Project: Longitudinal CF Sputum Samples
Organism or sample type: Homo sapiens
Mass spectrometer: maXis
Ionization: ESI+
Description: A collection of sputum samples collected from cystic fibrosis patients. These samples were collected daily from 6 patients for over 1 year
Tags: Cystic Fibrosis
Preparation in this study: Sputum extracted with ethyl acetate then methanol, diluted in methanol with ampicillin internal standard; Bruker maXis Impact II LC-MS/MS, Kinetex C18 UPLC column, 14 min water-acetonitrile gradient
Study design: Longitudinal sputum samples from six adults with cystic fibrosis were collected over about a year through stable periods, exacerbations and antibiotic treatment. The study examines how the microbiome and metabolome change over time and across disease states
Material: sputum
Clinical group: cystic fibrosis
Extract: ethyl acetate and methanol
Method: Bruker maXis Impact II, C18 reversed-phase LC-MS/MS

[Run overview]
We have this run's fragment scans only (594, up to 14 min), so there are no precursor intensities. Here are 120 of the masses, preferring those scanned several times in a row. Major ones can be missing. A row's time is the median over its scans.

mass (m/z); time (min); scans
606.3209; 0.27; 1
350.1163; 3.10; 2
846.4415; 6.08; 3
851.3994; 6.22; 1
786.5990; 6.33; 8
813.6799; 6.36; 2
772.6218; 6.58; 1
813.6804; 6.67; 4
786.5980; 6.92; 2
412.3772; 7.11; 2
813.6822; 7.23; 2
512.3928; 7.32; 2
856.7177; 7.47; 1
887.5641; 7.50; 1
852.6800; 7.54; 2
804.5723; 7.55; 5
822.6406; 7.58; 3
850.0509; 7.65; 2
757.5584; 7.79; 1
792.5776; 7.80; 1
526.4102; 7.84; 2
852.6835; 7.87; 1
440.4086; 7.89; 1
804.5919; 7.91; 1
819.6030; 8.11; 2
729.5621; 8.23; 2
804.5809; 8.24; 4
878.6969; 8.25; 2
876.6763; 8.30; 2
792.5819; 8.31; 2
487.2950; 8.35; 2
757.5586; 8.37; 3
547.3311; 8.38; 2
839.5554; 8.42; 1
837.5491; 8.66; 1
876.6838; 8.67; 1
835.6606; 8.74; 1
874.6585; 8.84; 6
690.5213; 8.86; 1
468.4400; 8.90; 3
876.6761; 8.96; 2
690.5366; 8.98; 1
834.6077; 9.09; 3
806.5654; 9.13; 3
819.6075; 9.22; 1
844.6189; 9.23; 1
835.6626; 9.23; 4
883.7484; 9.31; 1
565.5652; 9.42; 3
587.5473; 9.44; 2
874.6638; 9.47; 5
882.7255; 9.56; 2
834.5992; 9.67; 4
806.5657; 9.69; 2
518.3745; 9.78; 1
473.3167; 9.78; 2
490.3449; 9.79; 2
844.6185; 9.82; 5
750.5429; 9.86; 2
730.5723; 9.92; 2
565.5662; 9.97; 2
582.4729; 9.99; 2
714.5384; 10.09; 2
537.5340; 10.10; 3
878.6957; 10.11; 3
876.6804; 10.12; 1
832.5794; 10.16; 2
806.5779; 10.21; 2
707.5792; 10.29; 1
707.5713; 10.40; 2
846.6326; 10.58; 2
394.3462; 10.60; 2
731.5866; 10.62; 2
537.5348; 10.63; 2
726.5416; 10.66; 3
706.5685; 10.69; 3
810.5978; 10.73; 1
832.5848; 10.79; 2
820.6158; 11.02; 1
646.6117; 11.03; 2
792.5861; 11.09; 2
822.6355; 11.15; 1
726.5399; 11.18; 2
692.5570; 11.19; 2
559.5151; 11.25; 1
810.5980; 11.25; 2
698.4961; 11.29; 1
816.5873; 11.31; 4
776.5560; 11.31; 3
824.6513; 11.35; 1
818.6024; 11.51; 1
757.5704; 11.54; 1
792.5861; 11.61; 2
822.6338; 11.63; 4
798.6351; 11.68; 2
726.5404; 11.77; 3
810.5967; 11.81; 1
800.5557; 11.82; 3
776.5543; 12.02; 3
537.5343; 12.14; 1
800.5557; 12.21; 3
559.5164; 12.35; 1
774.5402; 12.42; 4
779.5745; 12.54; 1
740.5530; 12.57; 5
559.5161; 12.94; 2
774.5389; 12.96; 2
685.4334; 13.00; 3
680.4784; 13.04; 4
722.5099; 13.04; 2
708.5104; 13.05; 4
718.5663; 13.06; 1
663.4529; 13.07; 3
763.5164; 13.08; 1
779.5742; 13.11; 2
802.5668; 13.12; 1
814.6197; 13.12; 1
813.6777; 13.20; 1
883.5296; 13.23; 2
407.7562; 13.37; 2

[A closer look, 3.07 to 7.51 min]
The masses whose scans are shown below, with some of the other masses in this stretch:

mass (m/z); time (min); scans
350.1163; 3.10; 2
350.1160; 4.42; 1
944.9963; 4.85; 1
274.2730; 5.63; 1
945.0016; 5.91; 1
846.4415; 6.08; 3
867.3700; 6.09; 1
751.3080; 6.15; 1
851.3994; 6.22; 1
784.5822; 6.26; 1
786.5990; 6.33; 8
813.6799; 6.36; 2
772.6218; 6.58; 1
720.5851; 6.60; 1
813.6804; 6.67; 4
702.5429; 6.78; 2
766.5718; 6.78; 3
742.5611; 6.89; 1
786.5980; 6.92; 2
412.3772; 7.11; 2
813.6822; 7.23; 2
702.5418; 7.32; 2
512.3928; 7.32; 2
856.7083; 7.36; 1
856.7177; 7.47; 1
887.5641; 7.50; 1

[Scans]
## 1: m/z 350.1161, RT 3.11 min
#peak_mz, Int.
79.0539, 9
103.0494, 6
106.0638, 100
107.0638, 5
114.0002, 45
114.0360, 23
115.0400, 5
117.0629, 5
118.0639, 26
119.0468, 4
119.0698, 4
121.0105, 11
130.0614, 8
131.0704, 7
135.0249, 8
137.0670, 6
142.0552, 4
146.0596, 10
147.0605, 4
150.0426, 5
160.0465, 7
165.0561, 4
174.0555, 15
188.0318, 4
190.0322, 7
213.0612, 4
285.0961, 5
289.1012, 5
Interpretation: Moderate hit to Ampicillin, CC1(C)SC2C(NC(=O)C(N)c3ccccc3)C(=O)N2C1C(=O)O; C16H19N3O4S as [M+H]+. The formula is firmer than the structure.
Assigned peaks: 174.0555 C10H8NO2+ (loss of C6H12N2O2S); 146.0596 C9H8NO+; 135.0249 C8H7S+; 131.0704 C6H11O3+; 130.0614 C4H8N3O2+; 121.0105 C7H5S+; 118.0639 C8H8N+; 114.0360 C5H8NS+; 114.0002 C4H4NOS+; 106.0638 C7H8N+; 79.0539 C6H7+

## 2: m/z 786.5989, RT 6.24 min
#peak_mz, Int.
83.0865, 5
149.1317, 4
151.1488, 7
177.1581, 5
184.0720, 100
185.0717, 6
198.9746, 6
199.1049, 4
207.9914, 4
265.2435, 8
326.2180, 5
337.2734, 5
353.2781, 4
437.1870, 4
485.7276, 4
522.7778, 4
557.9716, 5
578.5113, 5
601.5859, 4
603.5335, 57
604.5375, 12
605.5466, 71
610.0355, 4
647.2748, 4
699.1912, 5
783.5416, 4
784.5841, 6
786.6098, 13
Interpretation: Fragments are those of a phosphatidylcholine. Mass fits PC 36:2, C44H84NO8P, as [M+H]+. Only the total of carbons and double bonds is known.
Assigned peaks: 605.5466 C39H73O4+ (loss of C5H12NO4P); 603.5335 C39H71O4+ (loss of C5H14NO4P); 578.5113 C36H68NO4+; 353.2781 C18H42O4P+; 337.2734 C21H37O3+; 151.1488 C11H19+; 149.1317 C11H17+; 83.0865 C6H11+

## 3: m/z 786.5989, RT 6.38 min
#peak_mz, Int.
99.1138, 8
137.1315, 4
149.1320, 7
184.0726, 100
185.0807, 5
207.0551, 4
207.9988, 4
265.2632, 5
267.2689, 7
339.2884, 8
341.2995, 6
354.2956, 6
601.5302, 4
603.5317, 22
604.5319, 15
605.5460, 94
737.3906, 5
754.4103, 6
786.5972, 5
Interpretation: [M+H]+ of PC 36:2, C44H84NO8P (rule-based lipid annotation).
Assigned peaks: 786.5972 C44H85NO8P+ (precursor); 604.5319 C38H70NO4+ (loss of C6H15O4P); 603.5317 C39H71O4+ (loss of C5H14NO4P); 339.2884 C21H39O3+; 267.2689 C18H35O+; 207.9988 C5H7NO6P+; 185.0807 C9H13O4+; 149.1320 C11H17+; 137.1315 C10H17+

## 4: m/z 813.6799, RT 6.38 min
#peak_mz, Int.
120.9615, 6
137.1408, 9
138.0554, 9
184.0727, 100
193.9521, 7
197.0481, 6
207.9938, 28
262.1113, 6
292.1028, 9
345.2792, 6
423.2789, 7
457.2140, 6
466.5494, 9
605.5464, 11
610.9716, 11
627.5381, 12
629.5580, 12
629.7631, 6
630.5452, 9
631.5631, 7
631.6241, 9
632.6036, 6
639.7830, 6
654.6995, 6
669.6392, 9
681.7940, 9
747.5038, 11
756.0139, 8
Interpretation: SM 42:2;O2, C47H93N2O6P, [M+H]+; sphingomyelin by its class-specific fragments. Sum composition; the individual chains are not resolved.
Assigned peaks: 632.6036 C38H83NO3P+ (loss of C9H11NO3); 629.5580 C38H78O4P+ (loss of C9H16N2O2); 345.2792 C23H37O2+; 138.0554 C7H8NO2+

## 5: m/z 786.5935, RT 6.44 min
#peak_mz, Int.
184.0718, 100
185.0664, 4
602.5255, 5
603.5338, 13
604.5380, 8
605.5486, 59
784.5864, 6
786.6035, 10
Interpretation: Ion formula C44H85NO8P+; adduct and structure open.
Assigned peaks: 786.6035 C44H85NO8P+ (precursor); 605.5486 C39H73O4+ (loss of C5H12NO4P); 603.5338 C39H71O4+ (loss of C5H14NO4P)

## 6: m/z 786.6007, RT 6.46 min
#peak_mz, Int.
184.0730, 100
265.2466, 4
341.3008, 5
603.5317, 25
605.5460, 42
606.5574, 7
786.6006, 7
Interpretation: Ion formula C44H85NO8P+; adduct and structure open. Likely class: Glycerophospholipids.
Assigned peaks: 603.5317 C39H71O4+ (loss of C5H14NO4P)

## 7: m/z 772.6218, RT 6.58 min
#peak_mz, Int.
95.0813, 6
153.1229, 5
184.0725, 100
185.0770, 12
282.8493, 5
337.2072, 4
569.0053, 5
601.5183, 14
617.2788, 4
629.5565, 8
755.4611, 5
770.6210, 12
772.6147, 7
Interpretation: Level 3: PC O-36:2 | C44H86NO7P | [M+H]+. Only the total of carbons and double bonds is known.

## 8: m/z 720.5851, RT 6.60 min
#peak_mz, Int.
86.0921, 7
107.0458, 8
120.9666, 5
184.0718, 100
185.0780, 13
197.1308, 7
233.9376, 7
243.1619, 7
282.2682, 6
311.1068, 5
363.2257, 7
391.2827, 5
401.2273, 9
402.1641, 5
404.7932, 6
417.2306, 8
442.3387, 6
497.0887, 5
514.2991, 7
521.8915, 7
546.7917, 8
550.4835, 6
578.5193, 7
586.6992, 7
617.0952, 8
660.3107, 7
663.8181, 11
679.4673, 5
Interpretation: Lipid: PC O-32:0 (C40H82NO7P, [M+H]+). Only the total of carbons and double bonds is known.
Assigned peaks: 391.2827 C24H39O4+

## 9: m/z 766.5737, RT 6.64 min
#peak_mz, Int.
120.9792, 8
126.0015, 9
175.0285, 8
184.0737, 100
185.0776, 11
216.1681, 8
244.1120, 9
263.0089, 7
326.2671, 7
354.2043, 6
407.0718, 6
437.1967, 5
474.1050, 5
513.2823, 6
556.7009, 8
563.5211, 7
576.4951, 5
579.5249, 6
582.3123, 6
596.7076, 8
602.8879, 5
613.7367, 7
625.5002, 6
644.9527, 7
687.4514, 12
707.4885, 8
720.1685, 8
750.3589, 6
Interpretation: Lipid: PC O-36:5 (C44H80NO7P, [M+H]+).
Assigned peaks: 576.4951 C36H66NO4+ (loss of C8H15O3P); 563.5211 C40H67O+; 326.2671 C19H36NO3+; 263.0089 C12H8O5P+; 244.1120 C18H14N+

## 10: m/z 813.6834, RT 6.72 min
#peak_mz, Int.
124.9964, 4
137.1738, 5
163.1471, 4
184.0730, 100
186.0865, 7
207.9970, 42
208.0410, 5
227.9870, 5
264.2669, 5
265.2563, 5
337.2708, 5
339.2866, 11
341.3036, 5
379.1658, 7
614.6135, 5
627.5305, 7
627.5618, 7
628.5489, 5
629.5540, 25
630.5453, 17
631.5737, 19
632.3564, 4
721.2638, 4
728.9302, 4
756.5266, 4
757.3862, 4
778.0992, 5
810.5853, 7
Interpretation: [M+H]+ of SM 42:2;O2, C47H93N2O6P (rule-based lipid annotation). Sum composition; the individual chains are not resolved.
Assigned peaks: 341.3036 C21H41O3+; 339.2866 C21H39O3+; 264.2669 C18H34N+; 163.1471 C12H19+; 124.9964 C4HN2O3+

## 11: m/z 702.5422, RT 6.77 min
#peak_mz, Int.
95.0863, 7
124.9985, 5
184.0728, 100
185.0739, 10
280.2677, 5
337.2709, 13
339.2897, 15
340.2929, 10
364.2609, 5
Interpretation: Ion formula C39H77NO7P+; adduct and structure open. Likely class: Glycerophospholipids.
Assigned peaks: 339.2897 C21H39O3+; 337.2709 C21H37O3+; 124.9985 C2H6O4P+; 95.0863 C7H11+

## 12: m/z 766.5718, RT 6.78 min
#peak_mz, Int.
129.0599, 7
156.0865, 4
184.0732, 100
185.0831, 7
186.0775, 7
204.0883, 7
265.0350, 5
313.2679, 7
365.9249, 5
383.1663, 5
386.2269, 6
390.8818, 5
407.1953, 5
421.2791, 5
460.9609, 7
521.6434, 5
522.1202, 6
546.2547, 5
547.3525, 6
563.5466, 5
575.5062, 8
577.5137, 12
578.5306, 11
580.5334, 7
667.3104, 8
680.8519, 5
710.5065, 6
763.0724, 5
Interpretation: Lipid: PC O-36:5 (C44H80NO7P, [M+H]+).
Assigned peaks: 710.5065 C40H73NO7P+ (loss of C4H8); 575.5062 C37H67O4+ (loss of C7H14NO3P); 407.1953 C22H32O5P+

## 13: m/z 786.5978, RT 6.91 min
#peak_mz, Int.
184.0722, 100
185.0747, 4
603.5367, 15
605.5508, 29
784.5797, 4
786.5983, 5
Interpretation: [M+H]+ of PC 36:2, C44H84NO8P (rule-based lipid annotation). Sum composition; the individual chains are not resolved.
Assigned peaks: 786.5983 C44H85NO8P+ (precursor); 605.5508 C39H73O4+ (loss of C5H12NO4P); 603.5367 C39H71O4+ (loss of C5H14NO4P)

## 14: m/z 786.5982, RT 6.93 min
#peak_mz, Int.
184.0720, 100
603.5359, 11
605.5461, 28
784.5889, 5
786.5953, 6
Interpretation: Lipid: PC 36:2 (C44H84NO8P, [M+H]+). Sum composition; the individual chains are not resolved.
Assigned peaks: 603.5359 C39H71O4+ (loss of C5H14NO4P)

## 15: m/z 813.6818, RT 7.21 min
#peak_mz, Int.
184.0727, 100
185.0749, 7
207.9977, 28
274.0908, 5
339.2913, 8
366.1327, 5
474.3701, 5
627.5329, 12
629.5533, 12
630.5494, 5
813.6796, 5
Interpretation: [M+H]+ of SM 42:2;O2, C47H93N2O6P (rule-based lipid annotation). Only the total of carbons and double bonds is known.
Assigned peaks: 813.6796 C47H94N2O6P+ (precursor); 474.3701 C26H53NO4P+

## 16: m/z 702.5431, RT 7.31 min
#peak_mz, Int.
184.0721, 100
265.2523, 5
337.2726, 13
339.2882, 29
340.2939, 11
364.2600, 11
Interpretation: Ion formula C39H77NO7P+; adduct and structure open.
Assigned peaks: 339.2882 C21H39O3+; 337.2726 C21H37O3+; 265.2523 C18H33O+

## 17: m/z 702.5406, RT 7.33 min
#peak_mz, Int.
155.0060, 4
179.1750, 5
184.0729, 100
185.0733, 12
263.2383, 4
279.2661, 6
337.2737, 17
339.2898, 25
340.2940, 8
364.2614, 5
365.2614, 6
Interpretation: Ion formula C39H77NO7P+; adduct and structure open. Likely class: Glycerophospholipids.
Assigned peaks: 339.2898 C21H39O3+; 337.2737 C21H37O3+; 279.2661 C19H35O+; 263.2383 C18H31O+

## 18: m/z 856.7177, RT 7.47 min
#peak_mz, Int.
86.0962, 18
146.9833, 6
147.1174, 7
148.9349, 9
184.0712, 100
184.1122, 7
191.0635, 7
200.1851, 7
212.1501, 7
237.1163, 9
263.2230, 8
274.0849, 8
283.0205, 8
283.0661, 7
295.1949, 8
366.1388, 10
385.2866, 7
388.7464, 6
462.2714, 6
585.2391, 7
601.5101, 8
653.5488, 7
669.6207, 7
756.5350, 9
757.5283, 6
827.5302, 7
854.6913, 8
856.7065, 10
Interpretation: A weak lead: PC O-42:2, C50H98NO7P, [M+H]+. This scan alone may not settle the call.
Assigned peaks: 856.7065 C50H99NO7P+ (precursor); 653.5488 C36H78O7P+; 184.1122 C13H14N+; 147.1174 C11H15+; 146.9833 C4H4O4P+; 86.0962 C5H12N+

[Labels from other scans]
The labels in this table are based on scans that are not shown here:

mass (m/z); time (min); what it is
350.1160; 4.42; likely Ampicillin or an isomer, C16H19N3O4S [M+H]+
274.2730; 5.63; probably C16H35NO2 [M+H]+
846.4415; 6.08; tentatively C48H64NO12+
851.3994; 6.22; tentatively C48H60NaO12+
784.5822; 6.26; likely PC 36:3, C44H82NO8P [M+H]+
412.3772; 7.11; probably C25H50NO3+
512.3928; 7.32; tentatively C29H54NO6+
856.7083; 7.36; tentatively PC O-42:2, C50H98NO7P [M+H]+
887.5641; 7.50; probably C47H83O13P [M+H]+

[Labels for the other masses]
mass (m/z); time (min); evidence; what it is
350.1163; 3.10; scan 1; tentatively Ampicillin or an isomer, C16H19N3O4S [M+H]+
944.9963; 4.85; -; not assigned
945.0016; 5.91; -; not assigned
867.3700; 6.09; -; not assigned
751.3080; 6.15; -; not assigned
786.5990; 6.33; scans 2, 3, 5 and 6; PC 36:2, C44H84NO8P [M+H]+
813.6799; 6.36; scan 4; SM 42:2;O2, C47H93N2O6P [M+H]+
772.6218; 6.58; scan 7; PC O-36:2, C44H86NO7P [M+H]+
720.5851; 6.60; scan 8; PC O-32:0, C40H82NO7P [M+H]+
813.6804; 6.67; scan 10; SM 42:2;O2, C47H93N2O6P [M+H]+
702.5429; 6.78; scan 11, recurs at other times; C39H77NO7P+ (perhaps background, or a peak's tail)
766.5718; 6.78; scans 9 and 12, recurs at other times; PC O-36:5, C44H80NO7P [M+H]+ (perhaps background, or a peak's tail)
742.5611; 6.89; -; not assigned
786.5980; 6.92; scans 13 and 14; PC 36:2, C44H84NO8P [M+H]+
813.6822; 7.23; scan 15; SM 42:2;O2, C47H93N2O6P [M+H]+
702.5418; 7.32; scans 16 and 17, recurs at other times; C39H77NO7P+ (perhaps background, or a peak's tail)
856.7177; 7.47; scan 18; tentatively PC O-42:2, C50H98NO7P [M+H]+